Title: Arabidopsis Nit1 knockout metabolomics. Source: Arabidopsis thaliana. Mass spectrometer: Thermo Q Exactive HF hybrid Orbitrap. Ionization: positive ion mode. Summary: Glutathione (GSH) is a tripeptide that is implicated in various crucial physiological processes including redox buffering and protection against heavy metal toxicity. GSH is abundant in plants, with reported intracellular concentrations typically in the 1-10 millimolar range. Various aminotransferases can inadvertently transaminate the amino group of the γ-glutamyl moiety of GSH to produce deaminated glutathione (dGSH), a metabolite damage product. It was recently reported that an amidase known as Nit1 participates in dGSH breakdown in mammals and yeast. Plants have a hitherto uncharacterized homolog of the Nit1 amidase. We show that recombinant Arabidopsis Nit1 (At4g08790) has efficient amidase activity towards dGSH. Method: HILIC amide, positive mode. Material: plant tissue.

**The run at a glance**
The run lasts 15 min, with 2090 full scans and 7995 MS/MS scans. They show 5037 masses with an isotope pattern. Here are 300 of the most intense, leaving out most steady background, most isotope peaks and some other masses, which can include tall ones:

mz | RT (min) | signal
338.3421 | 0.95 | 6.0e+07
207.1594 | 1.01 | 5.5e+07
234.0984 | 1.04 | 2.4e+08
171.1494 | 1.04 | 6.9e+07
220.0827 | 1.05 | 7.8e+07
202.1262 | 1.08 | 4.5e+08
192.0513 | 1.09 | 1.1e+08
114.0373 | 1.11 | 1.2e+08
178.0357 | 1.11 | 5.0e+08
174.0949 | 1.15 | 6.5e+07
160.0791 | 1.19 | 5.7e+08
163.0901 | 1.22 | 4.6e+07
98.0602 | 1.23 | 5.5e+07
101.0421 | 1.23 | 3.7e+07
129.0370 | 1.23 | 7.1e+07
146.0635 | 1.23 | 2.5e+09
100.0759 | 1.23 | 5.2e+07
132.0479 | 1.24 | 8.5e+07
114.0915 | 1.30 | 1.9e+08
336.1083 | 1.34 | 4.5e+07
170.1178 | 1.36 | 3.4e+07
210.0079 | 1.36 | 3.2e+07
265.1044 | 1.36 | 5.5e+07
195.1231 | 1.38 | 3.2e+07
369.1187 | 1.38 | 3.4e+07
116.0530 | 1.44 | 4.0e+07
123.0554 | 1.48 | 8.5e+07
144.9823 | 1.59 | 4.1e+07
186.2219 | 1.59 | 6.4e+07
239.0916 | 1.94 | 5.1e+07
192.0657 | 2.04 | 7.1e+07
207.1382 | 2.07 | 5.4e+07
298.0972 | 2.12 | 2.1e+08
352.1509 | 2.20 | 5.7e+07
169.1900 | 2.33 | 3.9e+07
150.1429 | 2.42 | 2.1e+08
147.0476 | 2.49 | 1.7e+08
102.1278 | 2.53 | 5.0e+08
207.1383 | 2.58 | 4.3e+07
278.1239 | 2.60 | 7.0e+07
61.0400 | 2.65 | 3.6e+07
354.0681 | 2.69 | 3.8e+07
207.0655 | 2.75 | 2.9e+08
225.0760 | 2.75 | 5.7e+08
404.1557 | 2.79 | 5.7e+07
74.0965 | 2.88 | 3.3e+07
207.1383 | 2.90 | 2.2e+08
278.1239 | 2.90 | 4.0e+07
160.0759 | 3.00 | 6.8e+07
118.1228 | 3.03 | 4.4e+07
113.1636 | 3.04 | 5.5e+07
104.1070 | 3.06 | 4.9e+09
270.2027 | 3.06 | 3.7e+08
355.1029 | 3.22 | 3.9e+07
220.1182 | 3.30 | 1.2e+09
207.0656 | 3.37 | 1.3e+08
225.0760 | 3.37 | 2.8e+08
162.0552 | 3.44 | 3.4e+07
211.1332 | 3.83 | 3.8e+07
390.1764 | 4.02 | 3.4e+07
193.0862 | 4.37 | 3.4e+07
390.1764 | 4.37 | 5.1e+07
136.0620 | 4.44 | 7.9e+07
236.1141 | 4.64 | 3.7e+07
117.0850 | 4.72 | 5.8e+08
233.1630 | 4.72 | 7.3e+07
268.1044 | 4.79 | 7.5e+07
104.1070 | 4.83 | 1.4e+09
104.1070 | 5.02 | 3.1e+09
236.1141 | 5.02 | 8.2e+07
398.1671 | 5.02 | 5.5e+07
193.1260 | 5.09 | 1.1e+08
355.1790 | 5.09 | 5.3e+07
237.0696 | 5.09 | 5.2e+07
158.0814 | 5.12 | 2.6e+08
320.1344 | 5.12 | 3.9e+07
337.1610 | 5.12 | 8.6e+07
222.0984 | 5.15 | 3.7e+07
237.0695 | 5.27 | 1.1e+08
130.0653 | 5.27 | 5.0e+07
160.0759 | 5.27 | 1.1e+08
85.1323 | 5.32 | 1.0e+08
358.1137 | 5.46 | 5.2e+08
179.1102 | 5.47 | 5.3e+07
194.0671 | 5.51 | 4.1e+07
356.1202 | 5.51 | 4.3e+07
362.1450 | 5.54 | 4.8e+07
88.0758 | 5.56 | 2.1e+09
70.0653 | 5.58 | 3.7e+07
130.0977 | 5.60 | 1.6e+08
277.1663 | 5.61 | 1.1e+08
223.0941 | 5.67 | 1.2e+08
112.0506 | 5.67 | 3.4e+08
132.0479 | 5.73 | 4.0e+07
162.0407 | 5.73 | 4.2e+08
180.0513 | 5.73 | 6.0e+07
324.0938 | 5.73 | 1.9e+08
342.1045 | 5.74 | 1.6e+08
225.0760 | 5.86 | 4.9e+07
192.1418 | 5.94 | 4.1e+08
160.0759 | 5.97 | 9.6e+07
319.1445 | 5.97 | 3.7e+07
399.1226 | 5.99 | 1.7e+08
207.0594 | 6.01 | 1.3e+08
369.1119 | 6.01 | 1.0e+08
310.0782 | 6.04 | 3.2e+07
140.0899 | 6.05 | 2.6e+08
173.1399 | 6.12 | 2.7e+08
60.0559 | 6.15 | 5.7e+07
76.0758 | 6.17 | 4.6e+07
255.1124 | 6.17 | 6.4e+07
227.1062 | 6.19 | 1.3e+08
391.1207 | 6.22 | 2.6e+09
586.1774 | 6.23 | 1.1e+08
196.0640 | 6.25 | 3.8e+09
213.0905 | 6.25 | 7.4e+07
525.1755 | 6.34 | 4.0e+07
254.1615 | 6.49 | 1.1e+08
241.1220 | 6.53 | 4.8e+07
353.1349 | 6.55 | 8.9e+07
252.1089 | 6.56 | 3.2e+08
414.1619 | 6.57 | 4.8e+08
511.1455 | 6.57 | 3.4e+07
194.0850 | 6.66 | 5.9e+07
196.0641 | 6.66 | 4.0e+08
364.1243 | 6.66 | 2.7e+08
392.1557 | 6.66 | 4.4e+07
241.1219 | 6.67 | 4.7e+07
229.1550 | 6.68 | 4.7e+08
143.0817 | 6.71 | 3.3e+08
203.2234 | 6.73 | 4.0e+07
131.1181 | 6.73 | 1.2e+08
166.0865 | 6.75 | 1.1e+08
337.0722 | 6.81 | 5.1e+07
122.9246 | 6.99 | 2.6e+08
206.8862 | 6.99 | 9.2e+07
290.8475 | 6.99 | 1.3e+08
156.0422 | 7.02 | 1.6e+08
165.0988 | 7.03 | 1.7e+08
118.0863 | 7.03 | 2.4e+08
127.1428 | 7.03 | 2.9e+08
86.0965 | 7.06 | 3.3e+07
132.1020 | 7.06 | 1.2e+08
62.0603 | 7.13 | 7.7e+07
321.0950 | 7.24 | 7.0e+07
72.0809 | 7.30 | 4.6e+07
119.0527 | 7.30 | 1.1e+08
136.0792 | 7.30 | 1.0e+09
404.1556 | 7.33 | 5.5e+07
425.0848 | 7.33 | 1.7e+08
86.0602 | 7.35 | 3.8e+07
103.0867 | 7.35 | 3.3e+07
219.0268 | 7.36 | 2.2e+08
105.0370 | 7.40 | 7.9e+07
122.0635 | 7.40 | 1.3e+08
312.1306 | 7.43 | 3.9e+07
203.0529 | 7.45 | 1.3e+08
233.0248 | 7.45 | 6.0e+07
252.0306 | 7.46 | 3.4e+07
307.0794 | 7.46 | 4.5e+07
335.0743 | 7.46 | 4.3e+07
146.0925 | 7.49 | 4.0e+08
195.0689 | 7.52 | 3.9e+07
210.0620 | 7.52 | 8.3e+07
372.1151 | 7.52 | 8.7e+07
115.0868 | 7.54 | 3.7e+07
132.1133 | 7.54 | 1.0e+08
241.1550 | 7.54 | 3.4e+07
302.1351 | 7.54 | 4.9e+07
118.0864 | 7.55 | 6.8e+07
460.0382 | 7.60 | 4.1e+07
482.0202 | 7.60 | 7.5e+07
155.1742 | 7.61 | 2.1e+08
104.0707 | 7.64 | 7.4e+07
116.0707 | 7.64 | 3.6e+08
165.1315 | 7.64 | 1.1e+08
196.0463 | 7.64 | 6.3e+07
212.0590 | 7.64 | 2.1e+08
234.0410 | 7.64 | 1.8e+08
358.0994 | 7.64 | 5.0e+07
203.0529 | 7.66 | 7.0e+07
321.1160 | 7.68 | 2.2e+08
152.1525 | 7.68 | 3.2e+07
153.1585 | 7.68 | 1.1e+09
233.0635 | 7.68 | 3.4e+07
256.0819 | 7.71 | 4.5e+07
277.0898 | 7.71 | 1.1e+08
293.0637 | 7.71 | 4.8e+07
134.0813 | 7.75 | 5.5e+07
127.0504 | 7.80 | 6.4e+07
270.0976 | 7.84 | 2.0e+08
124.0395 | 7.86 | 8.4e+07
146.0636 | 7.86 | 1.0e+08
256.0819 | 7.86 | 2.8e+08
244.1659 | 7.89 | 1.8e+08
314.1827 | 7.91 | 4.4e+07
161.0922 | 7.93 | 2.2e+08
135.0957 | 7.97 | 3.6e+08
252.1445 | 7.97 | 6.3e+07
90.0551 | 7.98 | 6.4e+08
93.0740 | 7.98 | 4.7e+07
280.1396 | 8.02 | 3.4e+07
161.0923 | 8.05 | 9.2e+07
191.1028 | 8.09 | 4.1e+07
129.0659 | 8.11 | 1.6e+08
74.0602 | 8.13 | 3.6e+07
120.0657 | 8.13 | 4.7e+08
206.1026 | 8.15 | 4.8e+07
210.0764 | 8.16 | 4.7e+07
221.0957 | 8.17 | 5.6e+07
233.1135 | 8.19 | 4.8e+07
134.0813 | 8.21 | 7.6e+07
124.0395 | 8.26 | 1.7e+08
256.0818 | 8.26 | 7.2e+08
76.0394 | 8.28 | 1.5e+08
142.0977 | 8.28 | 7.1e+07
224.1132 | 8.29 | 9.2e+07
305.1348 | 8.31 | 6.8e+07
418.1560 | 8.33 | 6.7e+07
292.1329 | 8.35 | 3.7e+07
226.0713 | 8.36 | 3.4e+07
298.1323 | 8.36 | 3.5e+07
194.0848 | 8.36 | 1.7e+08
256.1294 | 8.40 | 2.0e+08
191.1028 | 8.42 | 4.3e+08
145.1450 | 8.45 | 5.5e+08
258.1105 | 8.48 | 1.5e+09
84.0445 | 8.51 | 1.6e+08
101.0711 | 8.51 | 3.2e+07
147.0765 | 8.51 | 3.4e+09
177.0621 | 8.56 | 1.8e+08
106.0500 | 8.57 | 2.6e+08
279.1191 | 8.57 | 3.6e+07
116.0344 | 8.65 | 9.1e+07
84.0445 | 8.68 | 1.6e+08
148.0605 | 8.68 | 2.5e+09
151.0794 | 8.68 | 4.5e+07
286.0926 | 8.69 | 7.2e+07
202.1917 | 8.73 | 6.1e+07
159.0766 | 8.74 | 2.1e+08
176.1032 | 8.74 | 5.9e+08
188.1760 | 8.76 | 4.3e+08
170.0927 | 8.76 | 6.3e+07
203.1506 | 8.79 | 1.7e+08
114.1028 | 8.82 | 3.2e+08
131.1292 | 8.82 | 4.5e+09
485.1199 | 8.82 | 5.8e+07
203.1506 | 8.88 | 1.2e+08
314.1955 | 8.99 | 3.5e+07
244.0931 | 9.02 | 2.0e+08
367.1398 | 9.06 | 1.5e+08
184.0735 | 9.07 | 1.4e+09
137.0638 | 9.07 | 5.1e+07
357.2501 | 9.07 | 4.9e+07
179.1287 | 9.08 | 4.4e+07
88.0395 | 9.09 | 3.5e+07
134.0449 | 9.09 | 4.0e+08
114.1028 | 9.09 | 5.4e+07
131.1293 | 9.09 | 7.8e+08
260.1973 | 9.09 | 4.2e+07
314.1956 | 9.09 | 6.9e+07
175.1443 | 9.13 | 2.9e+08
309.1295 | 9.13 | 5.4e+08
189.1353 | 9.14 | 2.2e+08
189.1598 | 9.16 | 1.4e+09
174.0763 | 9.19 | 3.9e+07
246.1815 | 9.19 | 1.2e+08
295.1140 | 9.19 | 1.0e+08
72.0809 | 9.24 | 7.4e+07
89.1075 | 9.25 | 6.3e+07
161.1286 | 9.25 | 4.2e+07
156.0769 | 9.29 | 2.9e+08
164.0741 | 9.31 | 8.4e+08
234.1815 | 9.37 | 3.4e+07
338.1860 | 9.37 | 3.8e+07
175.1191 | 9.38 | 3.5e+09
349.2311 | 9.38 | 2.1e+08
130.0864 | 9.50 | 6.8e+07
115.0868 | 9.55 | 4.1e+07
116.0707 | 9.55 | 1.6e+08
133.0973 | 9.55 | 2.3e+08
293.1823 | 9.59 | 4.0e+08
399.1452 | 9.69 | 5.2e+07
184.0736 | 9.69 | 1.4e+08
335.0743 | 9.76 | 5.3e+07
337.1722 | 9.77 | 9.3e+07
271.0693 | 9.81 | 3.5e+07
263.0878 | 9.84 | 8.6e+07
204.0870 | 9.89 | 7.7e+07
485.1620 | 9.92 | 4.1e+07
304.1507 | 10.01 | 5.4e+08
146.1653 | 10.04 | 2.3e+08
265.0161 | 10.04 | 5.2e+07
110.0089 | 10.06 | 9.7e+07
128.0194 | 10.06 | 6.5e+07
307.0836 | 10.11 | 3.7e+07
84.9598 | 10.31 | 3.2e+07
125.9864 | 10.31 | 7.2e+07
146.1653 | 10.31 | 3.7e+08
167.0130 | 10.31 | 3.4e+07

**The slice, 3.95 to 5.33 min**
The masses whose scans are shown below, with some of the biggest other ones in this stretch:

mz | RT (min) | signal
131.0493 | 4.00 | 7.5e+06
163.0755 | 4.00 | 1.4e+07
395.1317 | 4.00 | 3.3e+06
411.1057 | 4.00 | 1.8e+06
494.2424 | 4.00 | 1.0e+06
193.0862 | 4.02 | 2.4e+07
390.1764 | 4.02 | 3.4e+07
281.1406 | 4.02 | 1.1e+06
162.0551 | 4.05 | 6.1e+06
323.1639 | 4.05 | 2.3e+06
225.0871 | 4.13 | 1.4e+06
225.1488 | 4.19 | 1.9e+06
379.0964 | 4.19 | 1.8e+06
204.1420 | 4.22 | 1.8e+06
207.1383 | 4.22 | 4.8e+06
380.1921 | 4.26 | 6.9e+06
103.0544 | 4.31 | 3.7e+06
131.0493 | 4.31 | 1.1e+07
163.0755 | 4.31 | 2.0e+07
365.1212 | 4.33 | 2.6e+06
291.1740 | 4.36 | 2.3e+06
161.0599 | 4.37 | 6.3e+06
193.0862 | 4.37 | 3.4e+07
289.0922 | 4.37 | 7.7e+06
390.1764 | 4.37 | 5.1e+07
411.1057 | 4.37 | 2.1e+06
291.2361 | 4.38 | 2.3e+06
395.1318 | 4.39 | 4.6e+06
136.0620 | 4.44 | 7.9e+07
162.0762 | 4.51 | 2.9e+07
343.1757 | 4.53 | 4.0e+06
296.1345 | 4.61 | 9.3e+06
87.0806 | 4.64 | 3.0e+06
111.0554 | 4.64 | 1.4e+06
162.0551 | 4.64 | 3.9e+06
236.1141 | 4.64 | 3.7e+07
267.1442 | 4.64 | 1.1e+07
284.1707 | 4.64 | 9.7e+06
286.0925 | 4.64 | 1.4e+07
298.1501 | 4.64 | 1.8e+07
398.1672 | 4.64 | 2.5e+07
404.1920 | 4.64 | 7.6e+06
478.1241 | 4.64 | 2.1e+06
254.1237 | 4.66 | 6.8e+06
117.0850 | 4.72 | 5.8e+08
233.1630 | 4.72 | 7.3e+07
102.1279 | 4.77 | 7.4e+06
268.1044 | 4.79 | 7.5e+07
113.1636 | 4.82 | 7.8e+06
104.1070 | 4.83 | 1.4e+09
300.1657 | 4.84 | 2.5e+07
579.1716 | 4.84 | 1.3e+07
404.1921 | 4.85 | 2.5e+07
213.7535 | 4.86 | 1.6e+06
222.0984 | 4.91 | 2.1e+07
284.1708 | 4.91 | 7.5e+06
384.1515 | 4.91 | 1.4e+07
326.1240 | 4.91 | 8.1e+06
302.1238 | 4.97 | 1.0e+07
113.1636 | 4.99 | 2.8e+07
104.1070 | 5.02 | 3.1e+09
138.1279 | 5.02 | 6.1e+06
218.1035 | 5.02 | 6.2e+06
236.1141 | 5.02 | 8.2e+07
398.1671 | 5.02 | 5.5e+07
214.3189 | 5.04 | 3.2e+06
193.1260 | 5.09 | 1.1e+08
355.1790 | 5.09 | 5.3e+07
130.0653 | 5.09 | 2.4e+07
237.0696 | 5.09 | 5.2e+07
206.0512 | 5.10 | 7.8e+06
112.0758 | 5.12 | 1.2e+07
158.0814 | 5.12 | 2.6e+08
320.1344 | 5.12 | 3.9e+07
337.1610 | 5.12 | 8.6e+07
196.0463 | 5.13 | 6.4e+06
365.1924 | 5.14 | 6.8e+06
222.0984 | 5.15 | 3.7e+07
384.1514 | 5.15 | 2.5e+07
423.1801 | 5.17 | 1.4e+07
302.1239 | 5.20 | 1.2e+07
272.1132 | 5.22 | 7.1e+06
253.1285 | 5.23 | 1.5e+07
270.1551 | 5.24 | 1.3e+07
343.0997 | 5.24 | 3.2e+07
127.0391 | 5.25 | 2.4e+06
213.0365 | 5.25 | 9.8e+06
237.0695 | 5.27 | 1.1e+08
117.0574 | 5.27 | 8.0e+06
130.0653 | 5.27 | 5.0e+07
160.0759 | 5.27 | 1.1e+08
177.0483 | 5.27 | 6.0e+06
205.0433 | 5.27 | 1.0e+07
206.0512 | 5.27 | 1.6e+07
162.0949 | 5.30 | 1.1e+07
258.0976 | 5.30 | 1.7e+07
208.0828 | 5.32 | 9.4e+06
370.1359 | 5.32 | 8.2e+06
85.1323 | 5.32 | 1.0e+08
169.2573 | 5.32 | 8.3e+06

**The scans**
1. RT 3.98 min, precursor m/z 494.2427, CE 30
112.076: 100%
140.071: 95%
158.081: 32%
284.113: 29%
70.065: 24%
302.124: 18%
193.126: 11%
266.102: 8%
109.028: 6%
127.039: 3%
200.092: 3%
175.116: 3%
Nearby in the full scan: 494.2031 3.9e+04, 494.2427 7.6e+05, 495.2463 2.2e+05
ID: Fragments with one fitting formula: 158.081 C7H12NO3+, 140.071 C7H10NO2+, 112.076 C6H10NO+, 109.028 C6H5O2+, 70.065 C4H8N+. Often a marker: 70.065 (proline immonium); isomers are possible. Formula candidates: C22H40NO9S+ 0.49.

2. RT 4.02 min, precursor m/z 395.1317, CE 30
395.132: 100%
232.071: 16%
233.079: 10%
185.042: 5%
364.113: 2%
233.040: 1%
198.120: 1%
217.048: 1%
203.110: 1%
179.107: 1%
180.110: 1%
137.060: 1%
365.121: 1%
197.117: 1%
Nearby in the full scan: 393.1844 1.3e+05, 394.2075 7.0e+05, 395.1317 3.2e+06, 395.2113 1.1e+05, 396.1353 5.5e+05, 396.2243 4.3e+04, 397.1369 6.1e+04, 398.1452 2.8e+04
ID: Putatively Syringin (C17H24O9, [M+Na]+): COc1cc(C=CCO)cc(OC)c1OC1OC(CO)C(O)C(O)C1O Regioisomers cannot be ruled out by MS2. Belongs to Organic oxygen compounds > Organooxygen compounds.
Peak assignments:
  185.042: C6H10NaO5+
  217.048: C10H10NaO4+
  232.071: C11H13NaO4+•
  233.079: C11H14NaO4+
  364.113: C16H21NaO8+•
  365.121: C16H22NaO8+ (loss of CH2O)
  395.132: C17H24NaO9+ (precursor)

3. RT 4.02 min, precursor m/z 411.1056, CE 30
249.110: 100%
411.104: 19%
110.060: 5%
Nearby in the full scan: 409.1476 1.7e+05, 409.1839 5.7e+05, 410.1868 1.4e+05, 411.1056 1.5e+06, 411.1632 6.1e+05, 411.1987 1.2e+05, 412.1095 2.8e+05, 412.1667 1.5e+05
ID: Comes out with scan 2, and together they fit one molecule, C17H24O9, as [M+Na]+ there and [M+K]+ here. That would make the ion C17H24KO9+.

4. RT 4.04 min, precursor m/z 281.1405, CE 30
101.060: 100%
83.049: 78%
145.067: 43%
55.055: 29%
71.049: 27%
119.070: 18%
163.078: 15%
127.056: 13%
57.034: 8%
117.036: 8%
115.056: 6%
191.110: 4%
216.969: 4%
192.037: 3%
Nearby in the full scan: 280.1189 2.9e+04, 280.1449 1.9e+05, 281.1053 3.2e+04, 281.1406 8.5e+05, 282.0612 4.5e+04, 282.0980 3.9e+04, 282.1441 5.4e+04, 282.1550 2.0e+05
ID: Fragments with one fitting formula: 119.070 C5H11O3+, 101.060 C5H9O2+, 83.049 C5H7O+, 71.049 C4H7O+, 57.034 C3H5O+, 55.055 C4H7+.

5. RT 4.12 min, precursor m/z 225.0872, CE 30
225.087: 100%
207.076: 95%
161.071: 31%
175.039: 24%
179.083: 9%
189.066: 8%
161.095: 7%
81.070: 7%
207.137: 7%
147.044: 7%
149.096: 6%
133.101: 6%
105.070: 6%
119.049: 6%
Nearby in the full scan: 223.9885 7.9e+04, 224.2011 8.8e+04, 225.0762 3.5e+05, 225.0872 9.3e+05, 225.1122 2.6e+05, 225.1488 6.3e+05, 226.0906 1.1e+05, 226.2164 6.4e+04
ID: Likely formula C10H12N2O4 ([M+H]+, ion C10H13N2O4+). (p = 0.83) The spectrum may be mixed.
Peak assignments:
  81.070: C6H9+
  105.070: C8H9+
  119.049: C8H7O+
  147.044: C9H7O2+ (loss of CH6N2O2)
  161.071: C9H9N2O+ (loss of CH2O2 + H2O)
  189.066: C10H9N2O2+ (loss of 2 H2O)
  207.076: C10H11N2O3+ (loss of H2O)
  225.087: C10H13N2O4+ (precursor)
Possible structures for C10H12N2O4 [M+H]+ (probability):
  0.35 3-[5-(2-carboxyethyl)pyrazin-2-yl]propanoic acid, O=C(O)CCc1cnc(CCC(=O)O)cn1
  0.65 something else

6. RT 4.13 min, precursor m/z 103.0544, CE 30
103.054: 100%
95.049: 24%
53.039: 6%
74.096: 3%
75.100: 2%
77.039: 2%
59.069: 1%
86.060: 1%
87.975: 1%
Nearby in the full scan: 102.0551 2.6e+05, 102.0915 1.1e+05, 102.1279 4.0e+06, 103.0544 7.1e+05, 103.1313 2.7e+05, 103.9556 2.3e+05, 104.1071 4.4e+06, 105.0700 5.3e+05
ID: Ion formula C8H7+; adduct and structure open.

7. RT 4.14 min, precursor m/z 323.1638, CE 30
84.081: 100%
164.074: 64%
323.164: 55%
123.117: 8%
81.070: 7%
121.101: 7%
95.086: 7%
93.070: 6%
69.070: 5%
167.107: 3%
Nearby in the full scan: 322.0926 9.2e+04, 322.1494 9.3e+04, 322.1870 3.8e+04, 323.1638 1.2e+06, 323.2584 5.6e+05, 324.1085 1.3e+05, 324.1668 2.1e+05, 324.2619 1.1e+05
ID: Fragments with one fitting formula: 123.117 C9H15+, 121.101 C9H13+, 95.086 C7H11+, 93.070 C7H9+, 84.081 C5H10N+, 81.070 C6H9+, 69.070 C5H9+. Often a marker: 84.081 (lysine or pipecolate immonium); isomers are possible. Formula candidates: C13H27N2O5S+ 0.48.

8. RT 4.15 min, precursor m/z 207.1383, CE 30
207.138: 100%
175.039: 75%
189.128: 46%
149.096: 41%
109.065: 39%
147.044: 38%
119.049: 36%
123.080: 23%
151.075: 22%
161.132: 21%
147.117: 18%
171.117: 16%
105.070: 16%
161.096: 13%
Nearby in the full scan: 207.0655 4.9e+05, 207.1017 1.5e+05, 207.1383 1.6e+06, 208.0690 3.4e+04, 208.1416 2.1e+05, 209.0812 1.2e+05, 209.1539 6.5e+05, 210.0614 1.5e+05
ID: Ion formula C13H19O2+; adduct and structure open. (p = 0.98).
Peak assignments:
  105.070: C8H9+
  109.065: C7H9O+ (loss of C6H10O)
  119.049: C8H7O+ (loss of C5H12O)
  123.080: C8H11O+ (loss of C5H8O)
  147.117: C11H15+ (loss of C2H4O2)
  149.096: C10H13O+ (loss of C3H6O)
  151.075: C9H11O2+ (loss of C4H8)
  161.096: C11H13O+ (loss of C2H6O)
  161.132: C12H17+ (loss of CH2O2)
  171.117: C13H15+ (loss of 2 H2O)
  189.128: C13H17O+ (loss of H2O)
  207.138: C13H19O2+ (precursor)
Possible structures for C13H18O2 [M+H]+ (probability):
  0.08 3,5,5-trimethyl-4-[(E)-3-oxobut-1-enyl]cyclohex-2-en-1-one, CC(=O)C=CC1C(C)=CC(=O)CC1(C)C
  0.03 4-Oxo-b-ionone, CC(=O)C=CC1=C(C)C(=O)CCC1(C)C
  0.89 something else

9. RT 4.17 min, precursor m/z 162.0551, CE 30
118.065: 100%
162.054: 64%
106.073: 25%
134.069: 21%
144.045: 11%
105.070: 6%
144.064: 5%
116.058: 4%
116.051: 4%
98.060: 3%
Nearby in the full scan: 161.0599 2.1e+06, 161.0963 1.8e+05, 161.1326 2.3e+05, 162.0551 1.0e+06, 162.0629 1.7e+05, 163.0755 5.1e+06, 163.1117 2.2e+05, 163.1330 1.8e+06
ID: Likely formula C9H7NO2 ([M+H]+, ion C9H8NO2+). A better scan would help confirm this. (p = 0.93).
Peak assignments:
  118.065: C8H8N+ (loss of CO2)
  144.045: C9H6NO+ (loss of H2O)
  162.054: C9H8NO2+ (precursor)

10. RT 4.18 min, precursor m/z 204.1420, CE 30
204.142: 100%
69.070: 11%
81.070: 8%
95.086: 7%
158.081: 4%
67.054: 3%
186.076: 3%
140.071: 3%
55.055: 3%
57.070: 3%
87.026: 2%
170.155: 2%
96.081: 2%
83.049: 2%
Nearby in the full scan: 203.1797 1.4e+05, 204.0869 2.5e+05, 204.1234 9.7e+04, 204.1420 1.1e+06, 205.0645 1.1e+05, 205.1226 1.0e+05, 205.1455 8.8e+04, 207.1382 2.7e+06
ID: Likely formula C10H21NOS ([M+H]+, ion C10H22NOS+). (p = 0.82).
Peak assignments:
  55.055: C4H7+
  57.070: C4H9+
  67.054: C5H7+
  69.070: C5H9+
  81.070: C6H9+
  83.049: C5H7O+
  87.026: C4H7S+
  95.086: C7H11+
  96.081: C6H10N+
  170.155: C10H20NO+ (loss of H2S)
  204.142: C10H22NOS+ (precursor)

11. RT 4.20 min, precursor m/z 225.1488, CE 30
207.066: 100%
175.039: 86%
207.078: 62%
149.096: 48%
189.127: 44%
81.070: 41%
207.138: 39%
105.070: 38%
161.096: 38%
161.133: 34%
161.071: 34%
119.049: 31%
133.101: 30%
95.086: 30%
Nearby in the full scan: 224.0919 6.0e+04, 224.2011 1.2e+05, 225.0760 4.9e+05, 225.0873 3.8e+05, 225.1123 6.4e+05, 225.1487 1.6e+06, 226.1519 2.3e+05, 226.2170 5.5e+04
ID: Likely formula C13H20O3 ([M+H]+, ion C13H21O3+). (p = 0.80).
Peak assignments:
  81.070: C6H9+
  95.086: C7H11+
  105.070: C8H9+
  119.049: C8H7O+
  133.101: C10H13+ (loss of C3H8O3)
  149.096: C10H13O+ (loss of C3H8O2)
  161.096: C11H13O+
  161.133: C12H17+ (loss of CH2O2 + H2O)
  189.127: C13H17O+ (loss of 2 H2O)
  207.138: C13H19O2+ (loss of H2O)

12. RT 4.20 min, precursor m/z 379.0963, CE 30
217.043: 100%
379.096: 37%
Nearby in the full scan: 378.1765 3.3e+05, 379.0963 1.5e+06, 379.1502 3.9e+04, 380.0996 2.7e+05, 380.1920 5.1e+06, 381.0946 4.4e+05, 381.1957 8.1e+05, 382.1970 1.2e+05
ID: Best ion formula, uncertain: C17H19N2O6S+. (p = 0.67).
Peak assignments:
  217.043: C11H9N2OS+
  379.096: C17H19N2O6S+ (precursor)
Possible structures for C17H18N2O6S [M+H]+ (probability):
  0.20 Hydroxycamalexin-O-hexoside, OCC1OC(Oc2ccc3[nH]cc(-c4nccs4)c3c2)C(O)C(O)C1O
  0.05 Cc1cc(-c2ccco2)c(C#N)c(=S)n1C1OC(CO)C(O)C(O)C1O
  0.75 something else

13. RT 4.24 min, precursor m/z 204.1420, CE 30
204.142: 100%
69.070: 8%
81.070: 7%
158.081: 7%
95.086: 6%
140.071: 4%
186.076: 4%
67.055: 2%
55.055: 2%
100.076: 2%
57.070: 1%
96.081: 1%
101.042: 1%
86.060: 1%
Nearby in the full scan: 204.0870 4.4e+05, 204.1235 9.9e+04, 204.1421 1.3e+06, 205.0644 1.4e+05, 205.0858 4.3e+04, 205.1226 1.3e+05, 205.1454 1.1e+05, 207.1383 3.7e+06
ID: Likely formula C10H21NOS ([M+H]+, ion C10H22NOS+). (p = 0.82).
Peak assignments:
  55.055: C4H7+
  57.070: C4H9+
  67.055: C5H7+
  69.070: C5H9+
  81.070: C6H9+
  86.060: C4H8NO+
  95.086: C7H11+
  96.081: C6H10N+
  100.076: C5H10NO+
  101.042: C5H9S+
  204.142: C10H22NOS+ (precursor)

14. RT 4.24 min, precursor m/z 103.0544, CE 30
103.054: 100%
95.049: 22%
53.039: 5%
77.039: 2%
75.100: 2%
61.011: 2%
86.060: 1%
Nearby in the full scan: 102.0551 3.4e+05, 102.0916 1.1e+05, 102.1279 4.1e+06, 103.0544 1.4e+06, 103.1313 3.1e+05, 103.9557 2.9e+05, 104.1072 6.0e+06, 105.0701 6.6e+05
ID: Ion formula C8H7+; adduct and structure open.

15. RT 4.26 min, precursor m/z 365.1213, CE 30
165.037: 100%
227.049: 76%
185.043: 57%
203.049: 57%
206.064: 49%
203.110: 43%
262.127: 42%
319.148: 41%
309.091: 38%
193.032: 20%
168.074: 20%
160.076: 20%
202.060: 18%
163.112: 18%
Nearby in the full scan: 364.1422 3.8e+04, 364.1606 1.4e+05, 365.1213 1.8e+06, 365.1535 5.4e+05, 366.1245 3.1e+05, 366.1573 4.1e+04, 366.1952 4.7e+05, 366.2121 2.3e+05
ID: Fragments with one fitting formula: 163.112 C11H15O+.

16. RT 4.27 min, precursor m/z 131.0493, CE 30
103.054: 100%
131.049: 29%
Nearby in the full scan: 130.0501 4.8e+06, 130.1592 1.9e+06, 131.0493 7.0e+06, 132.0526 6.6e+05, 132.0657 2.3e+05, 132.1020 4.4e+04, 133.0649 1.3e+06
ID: [M+H-H2O]+ of C9H8O2, probably Cinnamic acid, O=C(O)C=Cc1ccccc1. (p = 0.73).
Peak assignments:
  103.054: C8H7+ (loss of CO)
  131.049: C9H7O+ (precursor)
Possible structures for C9H8O2 [M+H-H2O]+ (probability):
  0.73 Cinnamic acid, O=C(O)C=Cc1ccccc1
  0.27 something else

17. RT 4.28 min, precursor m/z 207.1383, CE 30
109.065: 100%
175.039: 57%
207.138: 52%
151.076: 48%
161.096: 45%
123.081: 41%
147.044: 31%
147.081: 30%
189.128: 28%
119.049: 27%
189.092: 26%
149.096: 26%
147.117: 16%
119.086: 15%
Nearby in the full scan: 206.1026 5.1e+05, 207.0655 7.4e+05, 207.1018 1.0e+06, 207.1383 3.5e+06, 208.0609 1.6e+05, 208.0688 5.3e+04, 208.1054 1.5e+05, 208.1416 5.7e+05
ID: Likely formula C13H18O2 ([M+H]+, ion C13H19O2+). (p = 0.75).
Peak assignments:
  109.065: C7H9O+ (loss of C6H10O)
  119.049: C8H7O+ (loss of C5H12O)
  119.086: C9H11+ (loss of C4H8O2)
  123.081: C8H11O+ (loss of C5H8O)
  147.081: C10H11O+ (loss of C3H8O)
  147.117: C11H15+ (loss of C2H4O2)
  149.096: C10H13O+ (loss of C3H6O)
  151.076: C9H11O2+ (loss of C4H8)
  161.096: C11H13O+ (loss of C2H6O)
  189.128: C13H17O+ (loss of H2O)
  207.138: C13H19O2+ (precursor)
Possible structures for C13H18O2 [M+H]+ (probability):
  0.08 CC1=CCC2(O1)C(C)=CC(=O)CC2(C)C
  0.08 3,5,5-trimethyl-4-[(E)-3-oxobut-1-enyl]cyclohex-2-en-1-one, CC(=O)C=CC1C(C)=CC(=O)CC1(C)C
  0.04 CC1=CC2=CCC(C)(C)C2(O)CC(=O)C1
  0.80 something else

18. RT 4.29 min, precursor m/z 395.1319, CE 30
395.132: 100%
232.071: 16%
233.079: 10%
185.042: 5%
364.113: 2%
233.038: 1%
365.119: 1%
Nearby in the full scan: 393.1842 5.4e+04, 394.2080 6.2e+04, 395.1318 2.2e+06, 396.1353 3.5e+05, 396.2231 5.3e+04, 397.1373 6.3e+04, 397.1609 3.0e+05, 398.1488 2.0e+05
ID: Level 2: Syringin | C17H24O9 | [M+Na]+ | COc1cc(C=CCO)cc(OC)c1OC1OC(CO)C(O)C(O)C1O A positional isomer or stereoisomer could give the same spectrum. Compound class: Organooxygen compounds.
Peak assignments:
  185.042: C6H10NaO5+
  232.071: C11H13NaO4+•
  233.079: C11H14NaO4+
  364.113: C16H21NaO8+•
  395.132: C17H24NaO9+ (precursor)

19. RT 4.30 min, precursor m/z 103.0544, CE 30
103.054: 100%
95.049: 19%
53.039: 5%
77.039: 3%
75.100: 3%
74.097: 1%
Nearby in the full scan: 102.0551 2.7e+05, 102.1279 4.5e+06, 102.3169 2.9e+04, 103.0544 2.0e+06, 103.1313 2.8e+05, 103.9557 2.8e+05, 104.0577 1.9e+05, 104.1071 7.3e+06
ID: Appears at about the same time as scan 16, whose fragments include this mass, so it may be a piece broken off in the ion source. Without that clue: Ion formula C8H7+; adduct and structure open.

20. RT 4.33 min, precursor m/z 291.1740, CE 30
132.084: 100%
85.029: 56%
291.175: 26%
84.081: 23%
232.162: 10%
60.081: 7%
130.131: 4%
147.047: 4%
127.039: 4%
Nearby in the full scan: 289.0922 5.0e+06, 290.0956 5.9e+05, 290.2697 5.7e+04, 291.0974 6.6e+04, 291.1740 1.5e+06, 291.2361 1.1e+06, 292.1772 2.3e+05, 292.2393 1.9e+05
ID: Likely formula C13H26N2O3S ([M+H]+, ion C13H27N2O3S+). (p = 0.93). Likely class: Carboxylic acids and derivatives. A better scan would help confirm this.
Peak assignments:
  60.081: C3H10N+
  84.081: C5H10N+
  85.029: C4H5O2+
  132.084: C6H14NS+
  291.175: C13H27N2O3S+ (precursor)

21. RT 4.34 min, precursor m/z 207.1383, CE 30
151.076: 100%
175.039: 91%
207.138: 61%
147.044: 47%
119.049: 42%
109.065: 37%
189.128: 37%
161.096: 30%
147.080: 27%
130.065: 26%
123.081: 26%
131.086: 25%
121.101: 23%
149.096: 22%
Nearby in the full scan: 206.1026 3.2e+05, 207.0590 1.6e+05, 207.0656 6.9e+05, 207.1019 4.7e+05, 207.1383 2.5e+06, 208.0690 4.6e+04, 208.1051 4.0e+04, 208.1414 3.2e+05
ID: Likely formula C13H18O2 ([M+H]+, ion C13H19O2+). (p = 0.75).
Peak assignments:
  109.065: C7H9O+ (loss of C6H10O)
  119.049: C8H7O+ (loss of C5H12O)
  121.101: C9H13+ (loss of C4H6O2)
  123.081: C8H11O+ (loss of C5H8O)
  131.086: C10H11+ (loss of C3H8O2)
  147.080: C10H11O+ (loss of C3H8O)
  149.096: C10H13O+ (loss of C3H6O)
  151.076: C9H11O2+ (loss of C4H8)
  161.096: C11H13O+ (loss of C2H6O)
  189.128: C13H17O+ (loss of H2O)
  207.138: C13H19O2+ (precursor)
Possible structures for C13H18O2 [M+H]+ (probability):
  0.08 CC1=CCC2(O1)C(C)=CC(=O)CC2(C)C
  0.08 3,5,5-trimethyl-4-[(E)-3-oxobut-1-enyl]cyclohex-2-en-1-one, CC(=O)C=CC1C(C)=CC(=O)CC1(C)C
  0.04 CC1=CC2=CCC(C)(C)C2(O)CC(=O)C1
  0.80 something else

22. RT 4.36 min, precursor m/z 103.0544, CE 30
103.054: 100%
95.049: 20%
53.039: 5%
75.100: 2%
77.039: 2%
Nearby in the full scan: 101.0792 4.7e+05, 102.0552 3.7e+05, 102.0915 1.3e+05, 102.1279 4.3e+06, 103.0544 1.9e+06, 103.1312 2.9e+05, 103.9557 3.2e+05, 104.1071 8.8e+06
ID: Elutes with scan 16, which has this ion among its fragments, so it may be a piece broken off in the ion source. From this scan alone: Ion formula C8H7+; adduct and structure open.

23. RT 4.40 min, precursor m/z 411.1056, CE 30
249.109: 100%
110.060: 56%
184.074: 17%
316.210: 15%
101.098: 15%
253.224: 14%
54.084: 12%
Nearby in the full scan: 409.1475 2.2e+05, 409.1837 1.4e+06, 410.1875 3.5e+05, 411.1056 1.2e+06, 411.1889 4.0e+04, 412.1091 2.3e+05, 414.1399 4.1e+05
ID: Comes out with scan 18, and together they fit one molecule, C17H24O9, as [M+Na]+ there and [M+K]+ here. From this scan alone: Best ion formula, uncertain: C20H20NaO8+. A better scan would help confirm this.

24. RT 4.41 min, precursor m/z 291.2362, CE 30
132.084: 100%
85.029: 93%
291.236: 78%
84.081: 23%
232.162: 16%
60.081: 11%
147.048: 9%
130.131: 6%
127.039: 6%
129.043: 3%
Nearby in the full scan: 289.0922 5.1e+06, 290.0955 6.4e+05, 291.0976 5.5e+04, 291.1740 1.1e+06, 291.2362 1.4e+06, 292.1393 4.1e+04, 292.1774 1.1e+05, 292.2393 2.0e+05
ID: Losses from the precursor: C3H9N to 232.162. Fragments with one fitting formula: 85.029 C4H5O2+, 84.081 C5H10N+, 60.081 C3H10N+. Often a marker: 85.029 (the acylcarnitine marker), 84.081 (lysine or pipecolate immonium); isomers are possible.

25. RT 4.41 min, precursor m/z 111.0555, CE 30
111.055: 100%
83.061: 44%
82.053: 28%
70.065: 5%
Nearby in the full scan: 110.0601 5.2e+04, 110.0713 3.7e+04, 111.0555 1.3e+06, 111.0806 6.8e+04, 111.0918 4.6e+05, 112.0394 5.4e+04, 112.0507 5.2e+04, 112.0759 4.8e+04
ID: [M+H]+ of C5H6N2O, probably Imidazole-4-acetaldehyde, O=CCc1c[nH]cn1. (p = 0.74). Likely class: Azoles.
Peak assignments:
  83.061: C4H7N2+ (loss of CO)
  111.055: C5H7N2O+ (precursor)
Possible structures for C5H6N2O [M+H]+ (probability):
  0.74 Imidazole-4-acetaldehyde, O=CCc1c[nH]cn1
  0.26 something else

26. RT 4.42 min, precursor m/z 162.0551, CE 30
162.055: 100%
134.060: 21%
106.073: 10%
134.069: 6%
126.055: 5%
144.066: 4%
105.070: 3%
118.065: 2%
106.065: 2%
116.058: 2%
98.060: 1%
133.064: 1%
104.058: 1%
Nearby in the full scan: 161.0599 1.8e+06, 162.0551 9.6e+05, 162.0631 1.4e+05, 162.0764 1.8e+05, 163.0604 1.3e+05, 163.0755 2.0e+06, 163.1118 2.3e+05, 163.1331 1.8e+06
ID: Ion formula C9H8NO2+; adduct and structure open.

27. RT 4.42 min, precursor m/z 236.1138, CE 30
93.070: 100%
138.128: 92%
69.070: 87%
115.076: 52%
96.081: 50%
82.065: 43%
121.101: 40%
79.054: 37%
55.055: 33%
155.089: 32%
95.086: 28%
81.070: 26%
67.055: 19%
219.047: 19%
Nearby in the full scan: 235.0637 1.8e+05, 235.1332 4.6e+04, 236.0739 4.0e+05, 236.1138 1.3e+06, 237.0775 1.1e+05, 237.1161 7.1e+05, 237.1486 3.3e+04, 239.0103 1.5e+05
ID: Fragments with one fitting formula: 115.076 C6H11O2+, 96.081 C6H10N+, 82.065 C5H8N+, 69.070 C5H9+, 67.055 C5H7+, 55.055 C4H7+.

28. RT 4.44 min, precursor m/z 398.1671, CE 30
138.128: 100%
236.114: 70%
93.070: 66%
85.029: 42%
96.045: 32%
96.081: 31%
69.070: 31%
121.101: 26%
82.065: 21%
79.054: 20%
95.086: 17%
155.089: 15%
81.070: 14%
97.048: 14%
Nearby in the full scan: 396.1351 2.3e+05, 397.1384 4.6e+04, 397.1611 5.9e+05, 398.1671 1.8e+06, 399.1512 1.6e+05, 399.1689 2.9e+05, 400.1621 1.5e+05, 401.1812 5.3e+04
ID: [M+H]+ of C16H31NO6S2; a weak lead is 8-methylthiooctylglucosinolate, CSCCCCCCCCC(=NO)SC1OC(CO)C(O)C(O)C1O or something close to it. (p = 0.63). Likely class: Organooxygen compounds.
Peak assignments:
  69.070: C5H9+
  79.054: C6H7+
  81.070: C6H9+
  82.065: C5H8N+
  85.029: C4H5O2+
  93.070: C7H9+
  95.086: C7H11+
  96.045: C5H6NO+
  96.081: C6H10N+
  121.101: C9H13+
  138.128: C9H16N+
  155.089: C9H15S+
  236.114: C10H22NOS2+
Possible structures for C16H31NO6S2 [M+H]+ (probability):
  0.32 8-methylthiooctylglucosinolate, CSCCCCCCCCC(=NO)SC1OC(CO)C(O)C(O)C1O
  0.68 something else

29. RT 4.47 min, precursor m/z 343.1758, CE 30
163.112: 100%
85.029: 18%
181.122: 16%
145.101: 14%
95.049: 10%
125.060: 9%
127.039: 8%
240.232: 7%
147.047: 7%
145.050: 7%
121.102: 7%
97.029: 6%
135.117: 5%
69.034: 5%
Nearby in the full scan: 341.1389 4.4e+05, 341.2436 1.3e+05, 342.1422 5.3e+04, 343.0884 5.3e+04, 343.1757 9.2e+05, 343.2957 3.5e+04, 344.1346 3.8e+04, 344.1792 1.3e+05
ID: Likely formula C17H26O7 ([M+H]+, ion C17H27O7+). (p = 0.74).
Peak assignments:
  69.034: C4H5O+
  85.029: C4H5O2+
  95.049: C6H7O+
  97.029: C5H5O2+
  121.102: C9H13+
  125.060: C7H9O2+
  127.039: C6H7O3+
  135.117: C10H15+
  145.050: C6H9O4+
  145.101: C11H13+
  163.112: C11H15O+
  181.122: C11H17O2+
Possible structures for C17H26O7 [M+H]+ (probability):
  0.13 Jasmolone glucoside, CCC=CCC1=C(C)C(OC2OC(CO)C(O)C(O)C2O)CC1=O
  0.87 something else

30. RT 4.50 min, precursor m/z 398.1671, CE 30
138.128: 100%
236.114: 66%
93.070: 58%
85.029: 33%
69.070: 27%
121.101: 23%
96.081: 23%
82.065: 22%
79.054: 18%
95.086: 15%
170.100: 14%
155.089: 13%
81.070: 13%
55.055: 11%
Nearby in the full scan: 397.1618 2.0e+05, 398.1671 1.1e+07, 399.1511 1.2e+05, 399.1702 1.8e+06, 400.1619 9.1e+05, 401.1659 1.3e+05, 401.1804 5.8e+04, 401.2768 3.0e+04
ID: [M+H]+ of C16H31NO6S2; a weak lead is 8-methylthiooctylglucosinolate, CSCCCCCCCCC(=NO)SC1OC(CO)C(O)C(O)C1O or something close to it. (p = 0.63). Likely class: Organooxygen compounds.
Peak assignments:
  55.055: C4H7+
  69.070: C5H9+
  79.054: C6H7+
  81.070: C6H9+
  82.065: C5H8N+
  85.029: C4H5O2+
  93.070: C7H9+
  95.086: C7H11+
  96.081: C6H10N+
  121.101: C9H13+
  138.128: C9H16N+
  155.089: C9H15S+
  170.100: C9H16NS+
  236.114: C10H22NOS2+
Possible structures for C16H31NO6S2 [M+H]+ (probability):
  0.32 8-methylthiooctylglucosinolate, CSCCCCCCCCC(=NO)SC1OC(CO)C(O)C(O)C1O
  0.68 something else

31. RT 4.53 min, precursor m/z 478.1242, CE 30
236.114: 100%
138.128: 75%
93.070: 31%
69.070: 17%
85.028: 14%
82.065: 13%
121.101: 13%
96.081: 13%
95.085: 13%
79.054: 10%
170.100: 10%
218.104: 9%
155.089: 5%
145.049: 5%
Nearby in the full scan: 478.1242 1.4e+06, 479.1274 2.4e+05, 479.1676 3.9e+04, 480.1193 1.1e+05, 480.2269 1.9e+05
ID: Tentatively (Methylsulfanyl)octyl glucosinolate, CSCCCCCCCCC(=NOS(=O)(=O)O)SC1OC(CO)C(O)C(O)C1O (C16H31NO9S3, [M+H]+). (p = 0.53). Likely class: Organooxygen compounds.
Peak assignments:
  69.070: C5H9+
  79.054: C6H7+
  82.065: C5H8N+
  85.028: C4H5O2+
  93.070: C7H9+
  95.085: C7H11+
  96.081: C6H10N+
  121.101: C9H13+
  138.128: C9H16N+
  145.049: C6H9O4+
  155.089: C9H15S+
  170.100: C9H16NS+
Possible structures for C16H31NO9S3 [M+H]+ (probability):
  0.53 (Methylsulfanyl)octyl glucosinolate, CSCCCCCCCCC(=NOS(=O)(=O)O)SC1OC(CO)C(O)C(O)C1O
  0.47 something else

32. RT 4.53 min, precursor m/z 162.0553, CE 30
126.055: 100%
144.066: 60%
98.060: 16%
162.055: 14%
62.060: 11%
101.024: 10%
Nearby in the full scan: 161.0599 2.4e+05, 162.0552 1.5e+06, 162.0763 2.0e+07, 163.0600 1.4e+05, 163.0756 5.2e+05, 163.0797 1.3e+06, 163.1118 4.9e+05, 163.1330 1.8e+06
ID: Ion formula C9H8NO2+; adduct and structure open. The spectrum may be mixed.

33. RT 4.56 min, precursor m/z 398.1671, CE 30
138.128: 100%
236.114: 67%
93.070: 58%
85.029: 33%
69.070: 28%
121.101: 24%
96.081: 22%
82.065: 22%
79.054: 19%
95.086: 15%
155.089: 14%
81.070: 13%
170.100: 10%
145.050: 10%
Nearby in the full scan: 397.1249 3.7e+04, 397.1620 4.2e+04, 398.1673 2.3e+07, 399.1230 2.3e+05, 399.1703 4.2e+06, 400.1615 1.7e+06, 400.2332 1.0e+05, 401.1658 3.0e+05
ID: [M+H]+ of C16H31NO6S2; a weak lead is 8-methylthiooctylglucosinolate, CSCCCCCCCCC(=NO)SC1OC(CO)C(O)C(O)C1O or something close to it. (p = 0.63). Likely class: Organooxygen compounds.
Peak assignments:
  69.070: C5H9+
  79.054: C6H7+
  81.070: C6H9+
  82.065: C5H8N+
  85.029: C4H5O2+
  93.070: C7H9+
  95.086: C7H11+
  96.081: C6H10N+
  121.101: C9H13+
  138.128: C9H16N+
  145.050: C6H9O4+
  155.089: C9H15S+
  170.100: C9H16NS+
  236.114: C10H22NOS2+
Possible structures for C16H31NO6S2 [M+H]+ (probability):
  0.32 8-methylthiooctylglucosinolate, CSCCCCCCCCC(=NO)SC1OC(CO)C(O)C(O)C1O
  0.68 something else

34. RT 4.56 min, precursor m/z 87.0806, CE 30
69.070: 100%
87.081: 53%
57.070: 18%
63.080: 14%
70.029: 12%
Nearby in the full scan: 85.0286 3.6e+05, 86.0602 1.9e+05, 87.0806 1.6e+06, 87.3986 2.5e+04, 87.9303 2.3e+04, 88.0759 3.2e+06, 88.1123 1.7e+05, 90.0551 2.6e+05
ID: Likely formula C5H10O ([M+H]+, ion C5H11O+). (p = 0.85).
Peak assignments:
  57.070: C4H9+ (loss of CH2O)
  69.070: C5H9+ (loss of H2O)
  87.081: C5H11O+ (precursor)
Possible structures for C5H10O [M+H]+ (probability):
  0.09 Isoprenol, C=C(C)CCO
  0.07 Pentanal, CCCCC=O
  0.05 2-methylbutanal, CCC(C)C=O
  0.79 something else

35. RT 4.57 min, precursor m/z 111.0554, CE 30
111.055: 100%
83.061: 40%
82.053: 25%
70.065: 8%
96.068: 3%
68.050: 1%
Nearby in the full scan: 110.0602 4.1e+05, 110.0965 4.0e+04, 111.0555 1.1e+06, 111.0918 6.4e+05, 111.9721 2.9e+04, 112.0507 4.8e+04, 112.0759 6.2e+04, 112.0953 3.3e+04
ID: [M+H]+ of C5H6N2O, probably Imidazole-4-acetaldehyde, O=CCc1c[nH]cn1. (p = 0.73). Likely class: Azoles.
Peak assignments:
  83.061: C4H7N2+ (loss of CO)
  111.055: C5H7N2O+ (precursor)
Possible structures for C5H6N2O [M+H]+ (probability):
  0.73 Imidazole-4-acetaldehyde, O=CCc1c[nH]cn1
  0.27 something else

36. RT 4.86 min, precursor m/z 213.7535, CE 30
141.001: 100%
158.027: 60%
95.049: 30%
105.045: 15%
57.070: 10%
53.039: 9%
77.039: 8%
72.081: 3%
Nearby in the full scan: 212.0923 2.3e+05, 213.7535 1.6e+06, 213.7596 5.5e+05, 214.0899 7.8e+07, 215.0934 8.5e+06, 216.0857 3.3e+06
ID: Unknown. The spectrum may be mixed.

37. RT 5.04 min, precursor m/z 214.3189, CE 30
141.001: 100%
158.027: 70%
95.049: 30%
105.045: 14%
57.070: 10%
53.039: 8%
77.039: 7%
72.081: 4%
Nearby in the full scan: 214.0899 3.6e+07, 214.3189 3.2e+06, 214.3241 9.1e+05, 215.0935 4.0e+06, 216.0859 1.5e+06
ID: Not annotated. The spectrum may be mixed.

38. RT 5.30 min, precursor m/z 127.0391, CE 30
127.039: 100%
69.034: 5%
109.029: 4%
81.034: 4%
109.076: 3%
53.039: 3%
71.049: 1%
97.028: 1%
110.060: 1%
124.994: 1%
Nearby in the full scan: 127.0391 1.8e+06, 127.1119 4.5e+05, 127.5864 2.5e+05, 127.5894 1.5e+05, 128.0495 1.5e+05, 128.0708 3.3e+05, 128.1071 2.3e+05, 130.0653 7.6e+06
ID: Ion formula C6H7O3+; adduct and structure open. A better scan would help confirm this. (p = 0.98).
Peak assignments:
  53.039: C4H5+ (loss of C2H2O3)
  69.034: C4H5O+ (loss of C2H2O2)
  71.049: C4H7O+ (loss of C2O2)
  81.034: C5H5O+ (loss of CH2O2)
  97.028: C5H5O2+ (loss of CH2O)
  109.029: C6H5O2+ (loss of H2O)
  127.039: C6H7O3+ (precursor)

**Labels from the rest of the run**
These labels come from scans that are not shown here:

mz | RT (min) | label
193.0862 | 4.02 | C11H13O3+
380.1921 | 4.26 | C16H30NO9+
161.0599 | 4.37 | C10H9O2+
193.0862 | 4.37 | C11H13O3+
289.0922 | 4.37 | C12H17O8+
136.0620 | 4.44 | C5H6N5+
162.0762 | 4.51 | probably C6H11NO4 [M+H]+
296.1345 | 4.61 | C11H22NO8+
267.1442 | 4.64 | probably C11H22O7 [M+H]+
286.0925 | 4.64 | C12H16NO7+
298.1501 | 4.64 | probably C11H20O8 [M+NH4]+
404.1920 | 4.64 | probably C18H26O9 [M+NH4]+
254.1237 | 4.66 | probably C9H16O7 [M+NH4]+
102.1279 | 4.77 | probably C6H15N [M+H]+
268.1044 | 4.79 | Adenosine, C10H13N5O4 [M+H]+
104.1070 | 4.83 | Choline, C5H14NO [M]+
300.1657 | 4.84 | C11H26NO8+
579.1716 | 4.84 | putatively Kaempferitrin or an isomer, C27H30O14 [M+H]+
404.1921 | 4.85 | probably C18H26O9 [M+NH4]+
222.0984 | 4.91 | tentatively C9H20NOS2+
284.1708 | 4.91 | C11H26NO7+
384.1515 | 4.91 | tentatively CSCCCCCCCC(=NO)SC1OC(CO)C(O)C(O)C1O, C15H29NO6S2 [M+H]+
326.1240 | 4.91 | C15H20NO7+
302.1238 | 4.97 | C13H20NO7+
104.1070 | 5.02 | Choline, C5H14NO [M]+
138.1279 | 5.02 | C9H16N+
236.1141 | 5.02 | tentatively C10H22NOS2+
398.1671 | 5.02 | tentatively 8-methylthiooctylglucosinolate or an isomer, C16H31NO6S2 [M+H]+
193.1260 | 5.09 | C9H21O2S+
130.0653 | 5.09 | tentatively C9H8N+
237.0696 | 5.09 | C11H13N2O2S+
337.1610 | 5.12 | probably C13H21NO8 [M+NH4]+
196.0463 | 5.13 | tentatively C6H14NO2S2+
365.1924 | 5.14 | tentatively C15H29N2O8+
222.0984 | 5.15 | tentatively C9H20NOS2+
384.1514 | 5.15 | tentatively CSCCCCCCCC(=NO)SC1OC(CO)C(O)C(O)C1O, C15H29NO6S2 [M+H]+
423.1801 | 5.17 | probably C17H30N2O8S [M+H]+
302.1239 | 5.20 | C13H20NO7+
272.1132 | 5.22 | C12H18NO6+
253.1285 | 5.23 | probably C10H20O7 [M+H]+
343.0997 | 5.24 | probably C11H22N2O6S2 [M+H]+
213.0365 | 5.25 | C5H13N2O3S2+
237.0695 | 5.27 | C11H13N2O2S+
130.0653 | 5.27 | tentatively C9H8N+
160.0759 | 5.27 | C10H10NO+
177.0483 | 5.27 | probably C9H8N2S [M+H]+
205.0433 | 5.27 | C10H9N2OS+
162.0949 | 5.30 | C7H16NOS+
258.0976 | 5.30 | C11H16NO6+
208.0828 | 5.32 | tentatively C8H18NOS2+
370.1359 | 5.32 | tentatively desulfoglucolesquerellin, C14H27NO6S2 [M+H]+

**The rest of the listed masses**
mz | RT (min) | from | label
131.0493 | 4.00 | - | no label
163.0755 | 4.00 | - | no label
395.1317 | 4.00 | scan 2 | putatively Syringin or an isomer, C17H24O9 [M+Na]+
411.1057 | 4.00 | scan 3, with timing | probably [M+K]+ of the molecule that gives 395.1317 (putatively Syringin or an isomer)
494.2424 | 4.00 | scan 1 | no label
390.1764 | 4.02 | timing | probably [M+NH4]+ of the molecule that gives 395.1317 (putatively Syringin or an isomer)
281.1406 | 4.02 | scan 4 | no label
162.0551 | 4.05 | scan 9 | probably C9H7NO2 [M+H]+
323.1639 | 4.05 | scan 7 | no label
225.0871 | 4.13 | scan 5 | probably C10H12N2O4 [M+H]+ (the spectrum may be mixed)
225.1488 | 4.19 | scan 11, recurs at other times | probably C13H20O3 [M+H]+ (perhaps background, or a peak's tail)
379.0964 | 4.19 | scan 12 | tentatively C17H19N2O6S+
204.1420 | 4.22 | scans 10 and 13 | probably C10H21NOS [M+H]+
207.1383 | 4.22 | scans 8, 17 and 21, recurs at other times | probably C13H18O2 [M+H]+ (perhaps background, or a peak's tail)
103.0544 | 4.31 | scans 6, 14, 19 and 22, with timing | C8H7+, probably an in-source fragment of the molecule that gives 131.0493 (likely Cinnamic acid)
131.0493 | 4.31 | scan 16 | likely Cinnamic acid, C9H8O2 [M+H-H2O]+
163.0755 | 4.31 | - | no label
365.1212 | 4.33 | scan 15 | no label
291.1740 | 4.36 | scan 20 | probably C13H26N2O3S [M+H]+
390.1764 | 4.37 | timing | probably [M+NH4]+ of the molecule that gives 395.1318 (putatively Syringin or an isomer)
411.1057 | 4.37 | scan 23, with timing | tentatively C20H20NaO8+, though it may just be [M+K]+ of the molecule that gives 395.1318 (putatively Syringin or an isomer)
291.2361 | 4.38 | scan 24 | no label
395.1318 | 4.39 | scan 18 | putatively Syringin or an isomer, C17H24O9 [M+Na]+
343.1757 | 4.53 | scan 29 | probably C17H26O7 [M+H]+
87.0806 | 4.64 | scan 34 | probably C5H10O [M+H]+
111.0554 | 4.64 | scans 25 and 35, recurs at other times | likely Imidazole-4-acetaldehyde, C5H6N2O [M+H]+ (perhaps background, or a peak's tail)
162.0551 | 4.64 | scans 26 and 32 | probably C9H8NO2+
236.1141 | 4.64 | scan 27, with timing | probably an in-source fragment of the molecule that gives 398.1672 (tentatively 8-methylthiooctylglucosinolate or an isomer)
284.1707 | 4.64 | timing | probably [M+NH4]+ of the molecule that gives 267.1442 (C11H22O7)
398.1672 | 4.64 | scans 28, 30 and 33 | tentatively 8-methylthiooctylglucosinolate or an isomer, C16H31NO6S2 [M+H]+
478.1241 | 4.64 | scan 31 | tentatively (Methylsulfanyl)octyl glucosinolate, C16H31NO9S3 [M+H]+
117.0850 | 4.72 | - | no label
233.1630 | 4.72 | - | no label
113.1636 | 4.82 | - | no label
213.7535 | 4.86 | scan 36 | no label
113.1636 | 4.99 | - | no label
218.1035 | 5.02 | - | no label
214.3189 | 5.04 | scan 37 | no label
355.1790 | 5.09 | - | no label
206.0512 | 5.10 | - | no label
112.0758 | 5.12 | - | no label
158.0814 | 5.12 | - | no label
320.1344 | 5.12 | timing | probably [M+H]+ of the molecule that gives 337.1610 (C13H21NO8)
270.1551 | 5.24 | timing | probably [M+NH4]+ of the molecule that gives 253.1285 (C10H20O7)
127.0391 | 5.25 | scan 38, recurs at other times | probably C6H7O3+ (perhaps background, or a peak's tail)
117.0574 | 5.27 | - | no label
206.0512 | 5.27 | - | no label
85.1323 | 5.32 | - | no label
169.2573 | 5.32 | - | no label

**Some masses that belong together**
- At 4.00 min, 3 masses probably come from one molecule, putatively Syringin or an isomer (C17H24O9): 395.1317 [M+Na]+, 390.1764 [M+NH4]+ and 411.1057 [M+K]+.
- At 4.31 min, 2 masses probably come from one molecule, likely Cinnamic acid (C9H8O2): 131.0493 [M+H-H2O]+ and 103.0544 fragment.
- At 4.39 min, 2 masses probably come from one molecule, putatively Syringin or an isomer (C17H24O9): 395.1318 [M+Na]+ and 390.1764 [M+NH4]+.
- At 4.64 min, 2 masses probably come from one molecule, tentatively 8-methylthiooctylglucosinolate or an isomer (C16H31NO6S2): 398.1672 [M+H]+ and 236.1141 fragment.
- At 4.64 min, 2 masses probably come from one molecule, C11H22O7: 267.1442 [M+H]+ and 284.1707 [M+NH4]+.
- At 5.12 min, 2 masses probably come from one molecule, C13H21NO8: 337.1610 [M+NH4]+ and 320.1344 [M+H]+.
- At 5.23 min, 2 masses probably come from one molecule, C10H20O7: 253.1285 [M+H]+ and 270.1551 [M+NH4]+.